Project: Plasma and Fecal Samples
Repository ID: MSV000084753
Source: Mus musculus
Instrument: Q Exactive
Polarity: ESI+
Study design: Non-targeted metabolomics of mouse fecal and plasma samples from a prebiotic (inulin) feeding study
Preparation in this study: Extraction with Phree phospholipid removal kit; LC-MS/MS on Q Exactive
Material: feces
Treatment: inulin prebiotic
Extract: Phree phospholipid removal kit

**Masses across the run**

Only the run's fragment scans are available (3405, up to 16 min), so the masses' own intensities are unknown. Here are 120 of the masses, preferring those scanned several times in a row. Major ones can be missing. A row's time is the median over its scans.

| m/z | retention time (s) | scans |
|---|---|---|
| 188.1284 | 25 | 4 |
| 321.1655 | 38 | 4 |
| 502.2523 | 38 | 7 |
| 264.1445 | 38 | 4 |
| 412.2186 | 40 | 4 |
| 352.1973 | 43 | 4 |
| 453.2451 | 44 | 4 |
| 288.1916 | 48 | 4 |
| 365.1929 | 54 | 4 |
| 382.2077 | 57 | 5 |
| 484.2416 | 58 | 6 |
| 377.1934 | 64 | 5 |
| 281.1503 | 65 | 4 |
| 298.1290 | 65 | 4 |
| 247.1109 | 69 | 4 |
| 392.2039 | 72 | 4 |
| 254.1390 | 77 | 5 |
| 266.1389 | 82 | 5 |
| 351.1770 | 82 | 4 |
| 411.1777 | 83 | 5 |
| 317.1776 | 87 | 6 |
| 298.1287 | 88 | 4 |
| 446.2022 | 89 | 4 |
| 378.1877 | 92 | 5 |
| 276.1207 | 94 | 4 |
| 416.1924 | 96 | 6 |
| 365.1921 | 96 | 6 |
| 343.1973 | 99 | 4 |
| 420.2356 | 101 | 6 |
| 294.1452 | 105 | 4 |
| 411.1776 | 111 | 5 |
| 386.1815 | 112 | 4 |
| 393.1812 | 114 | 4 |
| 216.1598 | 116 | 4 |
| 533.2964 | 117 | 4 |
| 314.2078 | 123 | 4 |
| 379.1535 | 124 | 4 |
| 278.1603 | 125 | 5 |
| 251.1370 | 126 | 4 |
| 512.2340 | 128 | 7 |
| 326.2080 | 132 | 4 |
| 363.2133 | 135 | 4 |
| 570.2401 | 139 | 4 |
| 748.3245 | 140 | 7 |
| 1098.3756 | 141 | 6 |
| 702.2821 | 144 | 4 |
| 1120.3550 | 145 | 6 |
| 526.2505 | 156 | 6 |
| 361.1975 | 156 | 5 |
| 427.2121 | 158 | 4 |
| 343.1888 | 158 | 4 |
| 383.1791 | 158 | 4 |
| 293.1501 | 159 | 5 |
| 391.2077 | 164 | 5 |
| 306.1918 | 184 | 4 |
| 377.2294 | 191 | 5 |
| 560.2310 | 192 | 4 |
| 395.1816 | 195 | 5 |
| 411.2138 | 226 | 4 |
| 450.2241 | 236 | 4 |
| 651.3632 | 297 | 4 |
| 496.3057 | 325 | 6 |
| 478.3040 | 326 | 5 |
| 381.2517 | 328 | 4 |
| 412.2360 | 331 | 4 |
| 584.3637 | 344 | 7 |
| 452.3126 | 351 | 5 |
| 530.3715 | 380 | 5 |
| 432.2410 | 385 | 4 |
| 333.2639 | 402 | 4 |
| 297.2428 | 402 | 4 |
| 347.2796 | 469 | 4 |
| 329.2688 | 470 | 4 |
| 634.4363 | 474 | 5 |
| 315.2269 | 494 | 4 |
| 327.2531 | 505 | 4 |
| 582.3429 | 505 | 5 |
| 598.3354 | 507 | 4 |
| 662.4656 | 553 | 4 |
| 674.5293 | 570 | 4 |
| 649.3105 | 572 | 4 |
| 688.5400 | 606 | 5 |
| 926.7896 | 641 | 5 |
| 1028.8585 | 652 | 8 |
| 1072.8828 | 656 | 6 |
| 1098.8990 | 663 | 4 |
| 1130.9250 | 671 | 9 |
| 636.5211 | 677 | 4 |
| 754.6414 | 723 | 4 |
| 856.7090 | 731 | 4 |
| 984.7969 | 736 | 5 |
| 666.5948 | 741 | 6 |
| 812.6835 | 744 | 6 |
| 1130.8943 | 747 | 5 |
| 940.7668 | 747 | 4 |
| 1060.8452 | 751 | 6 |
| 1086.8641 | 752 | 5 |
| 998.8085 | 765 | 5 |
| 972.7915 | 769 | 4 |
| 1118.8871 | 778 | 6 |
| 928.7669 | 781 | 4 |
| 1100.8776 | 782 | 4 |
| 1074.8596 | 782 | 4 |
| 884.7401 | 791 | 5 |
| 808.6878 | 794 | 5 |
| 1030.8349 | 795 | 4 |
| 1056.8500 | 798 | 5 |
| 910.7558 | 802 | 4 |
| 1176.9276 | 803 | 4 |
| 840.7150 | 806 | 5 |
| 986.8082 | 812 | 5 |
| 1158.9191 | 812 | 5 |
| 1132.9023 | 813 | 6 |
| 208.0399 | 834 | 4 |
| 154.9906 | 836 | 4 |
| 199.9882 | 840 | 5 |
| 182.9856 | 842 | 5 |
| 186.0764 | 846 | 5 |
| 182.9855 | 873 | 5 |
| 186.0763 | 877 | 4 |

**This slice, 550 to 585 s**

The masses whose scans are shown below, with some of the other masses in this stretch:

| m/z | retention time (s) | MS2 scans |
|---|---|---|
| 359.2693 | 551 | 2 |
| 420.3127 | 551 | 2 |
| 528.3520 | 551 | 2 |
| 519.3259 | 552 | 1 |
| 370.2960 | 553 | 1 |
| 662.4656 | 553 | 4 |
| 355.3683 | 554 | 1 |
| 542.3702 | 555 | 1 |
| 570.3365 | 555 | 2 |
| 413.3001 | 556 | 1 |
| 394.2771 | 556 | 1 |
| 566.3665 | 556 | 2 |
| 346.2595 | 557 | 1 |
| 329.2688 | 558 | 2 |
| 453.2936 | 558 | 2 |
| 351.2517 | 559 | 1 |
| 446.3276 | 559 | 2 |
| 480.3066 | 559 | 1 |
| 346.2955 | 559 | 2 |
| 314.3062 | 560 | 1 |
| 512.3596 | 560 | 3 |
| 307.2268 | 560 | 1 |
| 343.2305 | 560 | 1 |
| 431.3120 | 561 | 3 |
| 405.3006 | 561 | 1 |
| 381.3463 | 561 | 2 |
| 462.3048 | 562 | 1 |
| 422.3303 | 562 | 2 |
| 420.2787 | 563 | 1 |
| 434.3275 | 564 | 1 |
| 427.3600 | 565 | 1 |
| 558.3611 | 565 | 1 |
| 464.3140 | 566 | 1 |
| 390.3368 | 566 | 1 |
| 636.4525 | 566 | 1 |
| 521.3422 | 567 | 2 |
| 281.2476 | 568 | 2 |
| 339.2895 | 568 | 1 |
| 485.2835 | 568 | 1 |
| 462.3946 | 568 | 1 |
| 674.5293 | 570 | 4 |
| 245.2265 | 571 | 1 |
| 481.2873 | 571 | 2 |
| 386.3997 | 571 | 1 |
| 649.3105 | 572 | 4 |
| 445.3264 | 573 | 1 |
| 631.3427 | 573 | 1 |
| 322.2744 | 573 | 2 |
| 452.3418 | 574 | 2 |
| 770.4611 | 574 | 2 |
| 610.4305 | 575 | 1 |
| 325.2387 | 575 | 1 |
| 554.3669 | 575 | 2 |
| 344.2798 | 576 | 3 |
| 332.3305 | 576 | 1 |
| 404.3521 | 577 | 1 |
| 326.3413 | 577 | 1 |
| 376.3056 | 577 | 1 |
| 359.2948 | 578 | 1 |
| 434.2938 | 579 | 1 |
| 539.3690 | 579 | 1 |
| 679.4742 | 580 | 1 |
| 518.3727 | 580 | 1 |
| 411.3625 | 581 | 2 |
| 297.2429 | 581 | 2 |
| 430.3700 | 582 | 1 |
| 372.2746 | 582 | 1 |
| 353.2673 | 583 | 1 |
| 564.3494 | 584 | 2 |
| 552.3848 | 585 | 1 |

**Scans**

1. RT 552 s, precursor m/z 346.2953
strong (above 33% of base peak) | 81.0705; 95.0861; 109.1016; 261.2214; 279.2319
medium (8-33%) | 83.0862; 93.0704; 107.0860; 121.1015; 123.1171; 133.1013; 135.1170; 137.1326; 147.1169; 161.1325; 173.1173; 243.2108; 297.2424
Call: Likely formula C19H36O4 ([M+NH4]+, ion C19H40NO4+).
Fragment ions: 297.2424 C18H33O3+; 279.2319 C18H31O2+; 261.2214 C18H29O+; 243.2108 C18H27+; 173.1173 C9H17O3+; 161.1325 C12H17+; 147.1169 C11H15+; 137.1326 C10H17+; 135.1170 C10H15+; 133.1013 C10H13+; 123.1171 C9H15+; 121.1015 C9H13+; 109.1016 C8H13+; 107.0860 C8H11+; 95.0861 C7H11+; 93.0704 C7H9+; 83.0862 C6H11+; 81.0705 C6H9+

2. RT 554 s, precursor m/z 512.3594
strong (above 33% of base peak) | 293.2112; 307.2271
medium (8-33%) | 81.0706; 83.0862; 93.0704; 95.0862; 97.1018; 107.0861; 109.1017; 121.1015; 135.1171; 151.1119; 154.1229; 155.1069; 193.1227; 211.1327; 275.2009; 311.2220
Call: C28H50NO7+ fits the precursor's mass; [M+H]+ of C28H49NO7. Structure not assigned.
Fragment ions: 311.2220 C18H31O4+; 307.2271 C19H31O3+; 293.2112 C18H29O3+; 275.2009 C18H27O2+; 211.1327 C12H19O3+; 193.1227 C12H17O2+; 155.1069 C9H15O2+; 154.1229 C9H16NO+; 151.1119 C10H15O+; 135.1171 C10H15+; 121.1015 C9H13+; 109.1017 C8H13+; 107.0861 C8H11+; 97.1018 C7H13+; 95.0862 C7H11+; 93.0704 C7H9+; 83.0862 C6H11+; 81.0706 C6H9+

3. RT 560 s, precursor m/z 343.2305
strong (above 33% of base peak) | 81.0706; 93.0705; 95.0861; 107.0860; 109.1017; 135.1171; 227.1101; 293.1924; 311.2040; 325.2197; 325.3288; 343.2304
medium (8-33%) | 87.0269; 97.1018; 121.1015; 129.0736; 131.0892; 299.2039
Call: Tentative composition C19H35O3S+.
Fragment ions: 343.2304 precursor; 325.2197 C19H33O2S+ (H2O lost); 311.2040 C18H31O2S+ (CH4O lost); 299.2039 C17H31O2S+ (C2H4O lost); 227.1101 C12H19O2S+; 135.1171 C10H15+; 131.0892 C7H15S+; 129.0736 C7H13S+; 121.1015 C9H13+; 109.1017 C8H13+; 107.0860 C8H11+; 97.1018 C7H13+; 95.0861 C7H11+; 93.0705 C7H9+; 87.0269 C4H7S+; 81.0706 C6H9+

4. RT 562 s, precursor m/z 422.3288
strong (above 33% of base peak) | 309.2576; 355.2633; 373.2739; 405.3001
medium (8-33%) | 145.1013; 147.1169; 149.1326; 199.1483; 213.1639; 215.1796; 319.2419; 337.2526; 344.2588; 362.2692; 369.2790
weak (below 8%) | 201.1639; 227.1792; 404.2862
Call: Fragments with one fitting formula: 149.1326 C11H17+, 147.1169 C11H15+, 145.1013 C11H13+. Formula: undetermined. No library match.

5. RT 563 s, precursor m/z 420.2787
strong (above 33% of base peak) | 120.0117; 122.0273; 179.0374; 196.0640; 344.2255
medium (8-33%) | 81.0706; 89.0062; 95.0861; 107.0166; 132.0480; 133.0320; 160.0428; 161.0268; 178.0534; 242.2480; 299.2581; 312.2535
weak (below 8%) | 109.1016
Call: Likely formula C21H41NO5S ([M+H]+, ion C21H42NO5S+).
Fragment ions: 344.2255 C18H34NO3S+ (C3H8O2 lost); 312.2535 C18H34NO3+; 299.2581 C18H35O3+; 242.2480 C15H32NO+; 196.0640 C6H14NO4S+; 179.0374 C6H11O4S+; 178.0534 C6H12NO3S+; 161.0268 C6H9O3S+; 160.0428 C6H10NO2S+; 133.0320 C5H9O2S+; 132.0480 C5H10NOS+; 122.0273 C3H8NO2S+; 120.0117 C3H6NO2S+; 109.1016 C8H13+; 107.0166 C3H7O2S+; 95.0861 C7H11+; 89.0062 C3H5OS+; 81.0706 C6H9+
Candidates for C21H41NO5S [M+H]+, with the chance of each: 0.23 CCCCCCCCCCCCCCC(=O)NC(CSCC(O)CO)C(=O)O (in silico); 0.77 something else

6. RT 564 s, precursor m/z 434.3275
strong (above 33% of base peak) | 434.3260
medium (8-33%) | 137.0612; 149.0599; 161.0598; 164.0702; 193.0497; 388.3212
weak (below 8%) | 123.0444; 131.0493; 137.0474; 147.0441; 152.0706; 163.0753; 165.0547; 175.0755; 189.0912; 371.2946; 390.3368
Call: Likely formula C26H43NO4 ([M+H]+, ion C26H44NO4+).
Fragment ions: 434.3260 precursor; 390.3368 C25H44NO2+ (CO2 lost); 388.3212 C25H42NO2+ (CH2O2 lost); 371.2946 C25H39O2+ (CH5NO2 lost); 193.0497 C10H9O4+; 189.0912 C12H13O2+; 175.0755 C11H11O2+; 165.0547 C9H9O3+; 164.0702 C9H10NO2+; 163.0753 C10H11O2+; 161.0598 C10H9O2+; 152.0706 C8H10NO2+; 149.0599 C9H9O2+; 147.0441 C9H7O2+; 137.0474 C7H7NO2+•; 131.0493 C9H7O+; 123.0444 C7H7O2+

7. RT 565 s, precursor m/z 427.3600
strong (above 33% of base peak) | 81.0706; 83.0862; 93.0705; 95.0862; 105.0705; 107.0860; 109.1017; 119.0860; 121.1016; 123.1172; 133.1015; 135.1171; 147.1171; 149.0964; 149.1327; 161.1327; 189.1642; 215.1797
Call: Fragments with one fitting formula: 161.1327 C12H17+, 149.1327 C11H17+, 149.0964 C10H13O+, 147.1171 C11H15+, 135.1171 C10H15+, 133.1015 C10H13+, 123.1172 C9H15+, 121.1016 C9H13+, 119.0860 C9H11+, 109.1017 C8H13+, 107.0860 C8H11+, 105.0705 C8H9+, 95.0862 C7H11+, 93.0705 C7H9+, 83.0862 C6H11+, 81.0706 C6H9+. Ranked ion formulas (unconfirmed): C26H51O2S+ 0.31. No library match.

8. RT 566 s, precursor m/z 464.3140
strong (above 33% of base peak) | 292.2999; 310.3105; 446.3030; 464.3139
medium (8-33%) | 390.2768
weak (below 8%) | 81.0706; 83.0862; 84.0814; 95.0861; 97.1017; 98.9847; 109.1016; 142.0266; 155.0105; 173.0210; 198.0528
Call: Likely formula C23H46NO6P ([M+H]+, ion C23H47NO6P+).
Fragment ions: 464.3139 precursor; 446.3030 C23H45NO5P+ (H2O lost); 390.2768 C20H41NO4P+ (C3H6O2 lost); 310.3105 C20H40NO+; 292.2999 C20H38N+; 155.0105 C3H8O5P+; 98.9847 H4O4P+; 95.0861 C7H11+; 84.0814 C5H10N+; 81.0706 C6H9+
Candidates for C23H46NO6P [M+H]+, with the chance of each: 0.13 CCCCCC=CCC=CCCCCCCCCNCCOP(=O)(O)OCC(O)CO (in silico); 0.87 something else

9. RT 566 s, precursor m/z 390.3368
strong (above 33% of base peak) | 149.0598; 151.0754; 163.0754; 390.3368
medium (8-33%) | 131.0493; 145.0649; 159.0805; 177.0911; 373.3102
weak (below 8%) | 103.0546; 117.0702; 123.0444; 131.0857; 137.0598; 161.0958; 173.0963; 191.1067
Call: The ion is C25H44NO2+.
Fragment ions: 390.3368 precursor; 373.3102 C25H41O2+ (NH3 lost); 177.0911 C11H13O2+; 163.0754 C10H11O2+; 159.0805 C11H11O+; 151.0754 C9H11O2+; 149.0598 C9H9O2+; 145.0649 C10H9O+; 137.0598 C8H9O2+; 131.0493 C9H7O+; 123.0444 C7H7O2+

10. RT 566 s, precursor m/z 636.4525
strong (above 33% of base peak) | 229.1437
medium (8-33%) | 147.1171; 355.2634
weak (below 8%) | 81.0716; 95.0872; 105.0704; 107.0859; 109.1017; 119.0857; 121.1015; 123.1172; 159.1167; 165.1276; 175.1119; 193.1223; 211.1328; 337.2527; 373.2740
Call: Fragments with one fitting formula: 147.1171 C11H15+. Ranked ion formulas (unconfirmed): C33H68NO6P2+ 0.32. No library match.

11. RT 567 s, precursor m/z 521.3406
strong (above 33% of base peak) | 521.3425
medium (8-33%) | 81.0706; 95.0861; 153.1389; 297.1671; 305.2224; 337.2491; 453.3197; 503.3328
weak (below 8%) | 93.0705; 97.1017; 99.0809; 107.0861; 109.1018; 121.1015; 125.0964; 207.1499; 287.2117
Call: Fragments with one fitting formula: 153.1389 C9H17N2+, 125.0964 C8H13O+, 121.1015 C9H13+, 109.1018 C8H13+, 107.0861 C8H11+, 99.0809 C6H11O+, 97.1017 C7H13+, 95.0861 C7H11+, 93.0705 C7H9+, 81.0706 C6H9+. Formula: undetermined. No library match.

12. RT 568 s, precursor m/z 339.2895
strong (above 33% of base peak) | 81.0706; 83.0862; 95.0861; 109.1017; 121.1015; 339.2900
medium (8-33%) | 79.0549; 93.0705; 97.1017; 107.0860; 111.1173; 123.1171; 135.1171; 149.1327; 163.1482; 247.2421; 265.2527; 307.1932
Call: Likely formula C21H40O4 ([M+H-H2O]+, ion C21H39O3+).
Fragment ions: 339.2900 precursor; 265.2527 C18H33O+ (C3H6O2 lost); 247.2421 C18H31+ (C3H8O3 lost); 163.1482 C12H19+; 149.1327 C11H17+; 135.1171 C10H15+; 123.1171 C9H15+; 121.1015 C9H13+; 111.1173 C8H15+; 109.1017 C8H13+; 107.0860 C8H11+; 97.1017 C7H13+; 95.0861 C7H11+; 93.0705 C7H9+; 83.0862 C6H11+; 81.0706 C6H9+; 79.0549 C6H7+

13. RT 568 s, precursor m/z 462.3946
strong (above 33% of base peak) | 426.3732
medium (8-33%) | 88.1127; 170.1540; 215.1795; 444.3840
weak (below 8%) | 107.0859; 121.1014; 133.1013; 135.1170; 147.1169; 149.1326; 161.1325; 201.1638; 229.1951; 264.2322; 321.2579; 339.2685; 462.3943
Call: Likely formula C29H51NO3 ([M+H]+, ion C29H52NO3+). Class: Steroids and steroid derivatives.
Fragment ions: 462.3943 precursor; 444.3840 C29H50NO2+ (H2O lost); 426.3732 C29H48NO+ (2 H2O lost); 215.1795 C16H23+; 170.1540 C10H20NO+; 161.1325 C12H17+; 135.1170 C10H15+; 88.1127 C5H14N+

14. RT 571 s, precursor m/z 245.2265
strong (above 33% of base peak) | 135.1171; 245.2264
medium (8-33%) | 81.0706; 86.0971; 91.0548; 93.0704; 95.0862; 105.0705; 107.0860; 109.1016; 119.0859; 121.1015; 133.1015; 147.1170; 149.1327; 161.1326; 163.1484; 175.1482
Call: Fragments with one fitting formula: 163.1484 C12H19+, 161.1326 C12H17+, 149.1327 C11H17+, 147.1170 C11H15+, 135.1171 C10H15+, 133.1015 C10H13+, 121.1015 C9H13+, 119.0859 C9H11+, 109.1016 C8H13+, 107.0860 C8H11+, 105.0705 C8H9+, 95.0862 C7H11+, 93.0704 C7H9+, 91.0548 C7H7+, 81.0706 C6H9+. Commonly read as 91.0548 (benzyl or tropylium), though other structures fit. Formula: undetermined. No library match.

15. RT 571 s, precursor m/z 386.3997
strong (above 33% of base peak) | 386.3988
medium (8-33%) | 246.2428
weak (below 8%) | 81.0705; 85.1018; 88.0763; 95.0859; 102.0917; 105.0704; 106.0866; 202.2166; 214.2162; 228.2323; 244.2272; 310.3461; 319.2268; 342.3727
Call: Likely didecyl-bis(2-hydroxyethyl)azanium, CCCCCCCCCC[N+](CCO)(CCO)CCCCCCCCCC or a close isomer (C24H52NO2, [M]+).
Fragment ions: 386.3988 precursor; 342.3727 C22H48NO+ (C2H4O lost); 246.2428 C14H32NO2+; 244.2272 C14H30NO2+; 228.2323 C14H30NO+; 214.2162 C13H28NO+; 106.0866 C4H12NO2+; 102.0917 C5H12NO+; 88.0763 C4H10NO+

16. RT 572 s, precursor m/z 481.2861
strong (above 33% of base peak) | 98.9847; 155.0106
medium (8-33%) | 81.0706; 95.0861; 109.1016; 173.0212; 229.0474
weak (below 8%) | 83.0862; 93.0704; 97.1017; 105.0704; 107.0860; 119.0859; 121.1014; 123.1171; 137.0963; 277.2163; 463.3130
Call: Fragments with one fitting formula: 137.0963 C9H13O+, 109.1016 C8H13+, 105.0704 C8H9+, 97.1017 C7H13+, 95.0861 C7H11+, 93.0704 C7H9+, 83.0862 C6H11+, 81.0706 C6H9+. Formula: undetermined. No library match.

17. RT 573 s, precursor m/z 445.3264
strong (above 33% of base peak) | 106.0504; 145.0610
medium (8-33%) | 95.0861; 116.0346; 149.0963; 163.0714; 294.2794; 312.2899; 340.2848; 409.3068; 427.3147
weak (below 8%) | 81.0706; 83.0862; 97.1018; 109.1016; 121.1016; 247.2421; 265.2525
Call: Likely formula C23H44N2O6 ([M+H]+, ion C23H45N2O6+). Class: Carboxylic acids and derivatives.
Fragment ions: 409.3068 C23H41N2O4+ (2 H2O lost); 340.2848 C20H38NO3+; 312.2899 C19H38NO2+; 294.2794 C19H36NO+; 265.2525 C18H33O+; 247.2421 C18H31+; 163.0714 C5H11N2O4+; 149.0963 C10H13O+; 145.0610 C5H9N2O3+; 121.1016 C9H13+; 116.0346 C4H6NO3+; 109.1016 C8H13+; 106.0504 C3H8NO3+; 97.1018 C7H13+; 95.0861 C7H11+; 83.0862 C6H11+; 81.0706 C6H9+
Candidates for C23H44N2O6 [M+H]+, with the chance of each: 0.21 CCCCCCCCCCCCCCCC(O)CC(=O)NCC(=O)NC(CO)C(=O)O (in silico); 0.79 something else

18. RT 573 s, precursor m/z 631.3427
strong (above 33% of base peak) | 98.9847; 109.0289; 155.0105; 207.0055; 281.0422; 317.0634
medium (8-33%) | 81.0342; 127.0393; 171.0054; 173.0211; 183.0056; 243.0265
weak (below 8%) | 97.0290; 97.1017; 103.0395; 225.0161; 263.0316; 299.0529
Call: Fragments with one fitting formula: 127.0393 C6H7O3+, 109.0289 C6H5O2+, 103.0395 C4H7O3+, 97.1017 C7H13+, 97.0290 C5H5O2+, 81.0342 C5H5O+. Ranked ion formulas (unconfirmed): C28H56O13P+ 0.25; C33H52NaO10+ 0.09. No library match.

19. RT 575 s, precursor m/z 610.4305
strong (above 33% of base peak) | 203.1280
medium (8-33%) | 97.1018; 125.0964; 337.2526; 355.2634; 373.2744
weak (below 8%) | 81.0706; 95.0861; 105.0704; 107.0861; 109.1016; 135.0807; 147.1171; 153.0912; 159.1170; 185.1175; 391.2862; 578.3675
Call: Fragments with one fitting formula: 159.1170 C12H15+, 135.0807 C9H11O+, 125.0964 C8H13O+, 107.0861 C8H11+, 97.1018 C7H13+, 95.0861 C7H11+, 81.0706 C6H9+. Formula: undetermined. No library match.

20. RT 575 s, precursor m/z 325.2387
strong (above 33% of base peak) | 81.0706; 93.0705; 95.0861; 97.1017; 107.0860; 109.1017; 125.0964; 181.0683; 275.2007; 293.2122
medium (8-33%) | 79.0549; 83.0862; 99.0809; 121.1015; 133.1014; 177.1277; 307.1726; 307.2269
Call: Likely formula C19H32O4 ([M+H]+, ion C19H33O4+).
Fragment ions: 307.2269 C19H31O3+ (H2O lost); 293.2122 C18H29O3+ (CH4O lost); 275.2007 C18H27O2+; 177.1277 C12H17O+; 133.1014 C10H13+; 125.0964 C8H13O+; 121.1015 C9H13+; 109.1017 C8H13+; 107.0860 C8H11+; 99.0809 C6H11O+; 97.1017 C7H13+; 95.0861 C7H11+; 93.0705 C7H9+; 83.0862 C6H11+; 81.0706 C6H9+; 79.0549 C6H7+

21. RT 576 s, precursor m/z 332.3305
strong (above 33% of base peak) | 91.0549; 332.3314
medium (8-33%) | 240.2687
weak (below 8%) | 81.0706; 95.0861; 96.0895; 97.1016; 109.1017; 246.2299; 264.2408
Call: [M]+ of C23H42N: Benzyl-dimethyl-tetradecylammonium, CCCCCCCCCCCCCC[N+](C)(C)Cc1ccccc1, or an isomer much like it.
Fragment ions: 332.3314 precursor; 240.2687 C16H34N+ (C7H8 lost); 95.0861 C7H11+; 91.0549 C7H7+

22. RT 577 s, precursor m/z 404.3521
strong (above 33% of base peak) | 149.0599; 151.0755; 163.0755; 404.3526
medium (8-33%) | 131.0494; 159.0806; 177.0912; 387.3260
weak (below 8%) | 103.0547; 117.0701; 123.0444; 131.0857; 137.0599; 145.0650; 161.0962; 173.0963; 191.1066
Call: The ion is C26H46NO2+. Class: Carboxylic acids and derivatives.
Fragment ions: 404.3526 precursor; 387.3260 C26H43O2+ (NH3 lost); 191.1066 C12H15O2+; 177.0912 C11H13O2+; 163.0755 C10H11O2+; 159.0806 C11H11O+; 151.0755 C9H11O2+; 149.0599 C9H9O2+; 145.0650 C10H9O+; 137.0599 C8H9O2+; 131.0494 C9H7O+; 123.0444 C7H7O2+

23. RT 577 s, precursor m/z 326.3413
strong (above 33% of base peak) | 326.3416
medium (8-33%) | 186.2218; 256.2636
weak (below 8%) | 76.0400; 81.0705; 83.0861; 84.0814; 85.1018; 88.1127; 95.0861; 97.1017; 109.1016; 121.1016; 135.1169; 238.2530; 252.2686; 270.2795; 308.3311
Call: Likely formula C21H43NO ([M+H]+, ion C21H44NO+).
Fragment ions: 326.3416 precursor; 308.3311 C21H42N+ (H2O lost); 270.2795 C17H36NO+ (C4H8 lost); 256.2636 C16H34NO+ (C5H10 lost); 252.2686 C17H34N+ (C4H10O lost); 238.2530 C16H32N+ (C5H12O lost); 186.2218 C12H28N+; 135.1169 C10H15+; 121.1016 C9H13+; 109.1016 C8H13+; 97.1017 C7H13+; 95.0861 C7H11+; 88.1127 C5H14N+; 85.1018 C6H13+; 84.0814 C5H10N+; 83.0861 C6H11+; 81.0705 C6H9+

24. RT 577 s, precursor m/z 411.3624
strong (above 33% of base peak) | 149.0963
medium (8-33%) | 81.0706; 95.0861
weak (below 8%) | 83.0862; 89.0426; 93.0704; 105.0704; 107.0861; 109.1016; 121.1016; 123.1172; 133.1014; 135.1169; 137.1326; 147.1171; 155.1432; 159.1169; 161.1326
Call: The ion is C29H47O+.
Fragment ions: 149.0963 C10H13O+; 121.1016 C9H13+; 109.1016 C8H13+; 95.0861 C7H11+; 81.0706 C6H9+

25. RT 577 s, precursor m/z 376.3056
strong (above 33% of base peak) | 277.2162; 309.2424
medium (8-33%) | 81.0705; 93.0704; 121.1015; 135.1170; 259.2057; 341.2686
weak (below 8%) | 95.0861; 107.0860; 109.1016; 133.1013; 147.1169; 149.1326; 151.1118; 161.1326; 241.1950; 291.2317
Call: Likely formula C20H38O5 ([M+NH4]+, ion C20H42NO5+).
Fragment ions: 341.2686 C20H37O4+ (H2O + NH3 lost); 309.2424 C19H33O3+; 291.2317 C19H31O2+; 277.2162 C18H29O2+; 259.2057 C18H27O+; 161.1326 C12H17+; 151.1118 C10H15O+; 149.1326 C11H17+; 147.1169 C11H15+; 135.1170 C10H15+; 133.1013 C10H13+; 121.1015 C9H13+; 109.1016 C8H13+; 107.0860 C8H11+; 95.0861 C7H11+; 93.0704 C7H9+; 81.0705 C6H9+

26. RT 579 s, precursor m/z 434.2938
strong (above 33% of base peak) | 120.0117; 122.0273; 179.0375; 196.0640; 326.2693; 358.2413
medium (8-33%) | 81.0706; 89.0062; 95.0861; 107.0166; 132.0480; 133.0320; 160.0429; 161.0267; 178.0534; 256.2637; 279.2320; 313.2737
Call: Likely formula C22H43NO5S ([M+H]+, ion C22H44NO5S+).
Fragment ions: 358.2413 C19H36NO3S+ (C3H8O2 lost); 326.2693 C19H36NO3+; 313.2737 C19H37O3+; 279.2320 C18H31O2+; 256.2637 C16H34NO+; 196.0640 C6H14NO4S+; 179.0375 C6H11O4S+; 178.0534 C6H12NO3S+; 161.0267 C6H9O3S+; 160.0429 C6H10NO2S+; 133.0320 C5H9O2S+; 132.0480 C5H10NOS+; 122.0273 C3H8NO2S+; 120.0117 C3H6NO2S+; 107.0166 C3H7O2S+; 95.0861 C7H11+; 89.0062 C3H5OS+; 81.0706 C6H9+
Candidates for C22H43NO5S [M+H]+, with the chance of each: 0.50 CCCCCCCCCCCCCCCC(=O)NC(CSCC(O)CO)C(=O)O; 0.09 CCCCCCCCCCCCCCCC(=O)NC(CSC(CO)CO)C(=O)O; 0.41 something else

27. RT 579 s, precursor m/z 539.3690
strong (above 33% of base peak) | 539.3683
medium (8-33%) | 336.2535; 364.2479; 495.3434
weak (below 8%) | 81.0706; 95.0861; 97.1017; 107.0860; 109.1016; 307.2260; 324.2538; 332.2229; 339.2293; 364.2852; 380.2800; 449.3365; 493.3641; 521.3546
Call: Level 4: C29H50N2O7 | [M+H]+.
Fragment ions: 539.3683 precursor; 495.3434 C27H47N2O6+ (C2H4O lost); 493.3641 C28H49N2O5+ (CH2O2 lost); 380.2800 C22H38NO4+; 364.2852 C22H38NO3+; 364.2479 C21H34NO4+; 339.2293 C18H31N2O4+; 336.2535 C20H34NO3+; 332.2229 C20H30NO3+; 324.2538 C19H34NO3+; 307.2260 C19H31O3+; 109.1016 C8H13+; 107.0860 C8H11+; 97.1017 C7H13+; 95.0861 C7H11+; 81.0706 C6H9+

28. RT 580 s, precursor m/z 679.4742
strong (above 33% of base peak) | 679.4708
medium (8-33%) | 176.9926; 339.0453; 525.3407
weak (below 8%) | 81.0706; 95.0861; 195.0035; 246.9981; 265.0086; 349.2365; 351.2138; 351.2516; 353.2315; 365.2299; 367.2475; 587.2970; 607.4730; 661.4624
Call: Fragments with one fitting formula: 95.0861 C7H11+, 81.0706 C6H9+. Formula: undetermined. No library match.

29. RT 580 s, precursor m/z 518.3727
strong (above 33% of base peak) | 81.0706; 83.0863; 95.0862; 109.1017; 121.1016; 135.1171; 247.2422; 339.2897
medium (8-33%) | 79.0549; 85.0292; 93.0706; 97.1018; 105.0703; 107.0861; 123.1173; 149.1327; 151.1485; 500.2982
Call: Fragments with one fitting formula: 151.1485 C11H19+, 149.1327 C11H17+, 135.1171 C10H15+, 123.1173 C9H15+, 121.1016 C9H13+, 109.1017 C8H13+, 107.0861 C8H11+, 105.0703 C8H9+, 97.1018 C7H13+, 95.0862 C7H11+, 93.0706 C7H9+, 85.0292 C4H5O2+, 83.0863 C6H11+, 81.0706 C6H9+, 79.0549 C6H7+. Formula: undetermined. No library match.

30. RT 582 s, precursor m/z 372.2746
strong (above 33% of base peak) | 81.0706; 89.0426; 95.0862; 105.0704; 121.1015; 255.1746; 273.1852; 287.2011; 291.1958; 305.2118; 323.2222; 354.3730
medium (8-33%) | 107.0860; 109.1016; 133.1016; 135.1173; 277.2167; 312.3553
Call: Likely formula C20H34O5 ([M+NH4]+, ion C20H38NO5+).
Fragment ions: 323.2222 C19H31O4+; 305.2118 C19H29O3+; 291.1958 C18H27O3+; 287.2011 C19H27O2+; 277.2167 C18H29O2+; 273.1852 C18H25O2+; 255.1746 C18H23O+; 135.1173 C10H15+; 133.1016 C10H13+; 121.1015 C9H13+; 109.1016 C8H13+; 107.0860 C8H11+; 105.0704 C8H9+; 95.0862 C7H11+; 81.0706 C6H9+

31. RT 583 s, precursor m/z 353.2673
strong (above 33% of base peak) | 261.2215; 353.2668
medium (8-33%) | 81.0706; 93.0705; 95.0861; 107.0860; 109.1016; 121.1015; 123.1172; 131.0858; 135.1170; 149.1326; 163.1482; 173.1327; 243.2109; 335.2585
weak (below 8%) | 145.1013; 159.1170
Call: [M+H]+ of MG 18:3, C21H36O4; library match, given at the level the spectrum supports.
Fragment ions: 353.2668 precursor; 335.2585 C21H35O3+ (H2O lost); 261.2215 C18H29O+ (C3H8O3 lost); 243.2109 C18H27+; 173.1327 C13H17+; 163.1482 C12H19+; 159.1170 C12H15+; 149.1326 C11H17+; 145.1013 C11H13+; 135.1170 C10H15+; 131.0858 C10H11+; 123.1172 C9H15+; 121.1015 C9H13+; 109.1016 C8H13+; 107.0860 C8H11+; 95.0861 C7H11+; 93.0705 C7H9+; 81.0706 C6H9+

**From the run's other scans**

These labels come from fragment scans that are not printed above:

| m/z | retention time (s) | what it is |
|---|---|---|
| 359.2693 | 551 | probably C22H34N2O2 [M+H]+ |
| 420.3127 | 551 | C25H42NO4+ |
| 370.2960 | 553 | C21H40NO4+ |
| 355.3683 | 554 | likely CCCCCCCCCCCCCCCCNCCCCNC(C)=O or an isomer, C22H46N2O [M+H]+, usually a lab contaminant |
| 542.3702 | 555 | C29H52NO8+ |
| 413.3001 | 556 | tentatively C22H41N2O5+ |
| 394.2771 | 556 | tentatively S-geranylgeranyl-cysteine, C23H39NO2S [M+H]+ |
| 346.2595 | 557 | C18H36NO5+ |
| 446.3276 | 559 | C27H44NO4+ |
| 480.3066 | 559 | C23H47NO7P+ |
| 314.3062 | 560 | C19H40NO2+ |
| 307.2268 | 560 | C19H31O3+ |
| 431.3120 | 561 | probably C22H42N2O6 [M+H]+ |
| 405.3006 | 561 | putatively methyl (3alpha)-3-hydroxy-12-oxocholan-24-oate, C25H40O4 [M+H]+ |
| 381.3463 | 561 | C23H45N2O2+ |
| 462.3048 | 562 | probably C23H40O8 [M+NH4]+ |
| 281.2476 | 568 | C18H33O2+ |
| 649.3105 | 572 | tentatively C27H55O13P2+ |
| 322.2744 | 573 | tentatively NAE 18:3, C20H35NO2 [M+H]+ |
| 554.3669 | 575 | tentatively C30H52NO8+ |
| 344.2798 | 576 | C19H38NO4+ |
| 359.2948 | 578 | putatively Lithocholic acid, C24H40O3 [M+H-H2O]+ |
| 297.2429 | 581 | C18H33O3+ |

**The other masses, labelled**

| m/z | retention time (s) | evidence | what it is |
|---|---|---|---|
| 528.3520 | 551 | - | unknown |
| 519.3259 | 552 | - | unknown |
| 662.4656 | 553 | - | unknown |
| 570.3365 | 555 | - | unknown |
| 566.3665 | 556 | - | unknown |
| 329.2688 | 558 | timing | probably [M+H]+ of the molecule that gives 346.2955 (C19H36O4) |
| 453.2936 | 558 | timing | probably [M+Na]+ of the molecule that gives 431.3120 (C22H42N2O6) |
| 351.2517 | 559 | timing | probably [M+Na]+ of the molecule that gives 346.2955 (C19H36O4) |
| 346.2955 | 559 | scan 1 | probably C19H36O4 [M+NH4]+ |
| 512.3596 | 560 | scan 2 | probably C28H49NO7 [M+H]+ |
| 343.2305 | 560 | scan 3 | tentatively C19H35O3S+ |
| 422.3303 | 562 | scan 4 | unknown |
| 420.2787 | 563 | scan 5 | probably C21H41NO5S [M+H]+ |
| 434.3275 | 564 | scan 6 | probably C26H43NO4 [M+H]+ |
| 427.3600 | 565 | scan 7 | unknown |
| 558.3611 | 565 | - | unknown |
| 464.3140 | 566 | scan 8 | probably C23H46NO6P [M+H]+ |
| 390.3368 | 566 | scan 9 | C25H44NO2+ |
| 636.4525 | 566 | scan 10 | unknown |
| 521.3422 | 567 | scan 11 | unknown |
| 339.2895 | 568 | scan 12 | probably C21H40O4 [M+H-H2O]+ |
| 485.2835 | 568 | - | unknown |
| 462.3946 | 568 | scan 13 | probably C29H51NO3 [M+H]+ |
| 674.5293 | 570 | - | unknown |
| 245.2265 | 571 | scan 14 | unknown |
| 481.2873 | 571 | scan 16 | unknown |
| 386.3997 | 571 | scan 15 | likely didecyl-bis(2-hydroxyethyl)azanium or an isomer, C24H52NO2 [M]+, usually a lab contaminant |
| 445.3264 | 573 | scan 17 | probably C23H44N2O6 [M+H]+ |
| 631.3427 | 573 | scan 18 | unknown |
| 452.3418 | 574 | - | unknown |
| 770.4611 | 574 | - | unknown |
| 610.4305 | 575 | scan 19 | unknown |
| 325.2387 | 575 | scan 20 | probably C19H32O4 [M+H]+ |
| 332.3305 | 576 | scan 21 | Benzyl-dimethyl-tetradecylammonium or an isomer, C23H42N [M]+, usually a lab contaminant |
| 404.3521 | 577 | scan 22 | C26H46NO2+ |
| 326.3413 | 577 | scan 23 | probably C21H43NO [M+H]+ |
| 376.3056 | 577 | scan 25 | probably C20H38O5 [M+NH4]+ |
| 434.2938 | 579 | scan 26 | probably C22H43NO5S [M+H]+ |
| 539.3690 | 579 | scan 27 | probably C29H50N2O7 [M+H]+ |
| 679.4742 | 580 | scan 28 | unknown |
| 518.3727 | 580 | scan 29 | unknown |
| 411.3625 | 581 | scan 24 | C29H47O+ |
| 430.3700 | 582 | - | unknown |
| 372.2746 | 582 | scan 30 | probably C20H34O5 [M+NH4]+ |
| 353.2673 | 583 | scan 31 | putatively MG 18:3, C21H36O4 [M+H]+ |
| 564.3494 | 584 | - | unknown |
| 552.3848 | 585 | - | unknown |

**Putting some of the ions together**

- At 559 s, 3 masses probably come from one molecule, C19H36O4: 346.2955 [M+NH4]+, 329.2688 [M+H]+ and 351.2517 [M+Na]+.
- At 561 s, 2 masses probably come from one molecule, C22H42N2O6: 431.3120 [M+H]+ and 453.2936 [M+Na]+.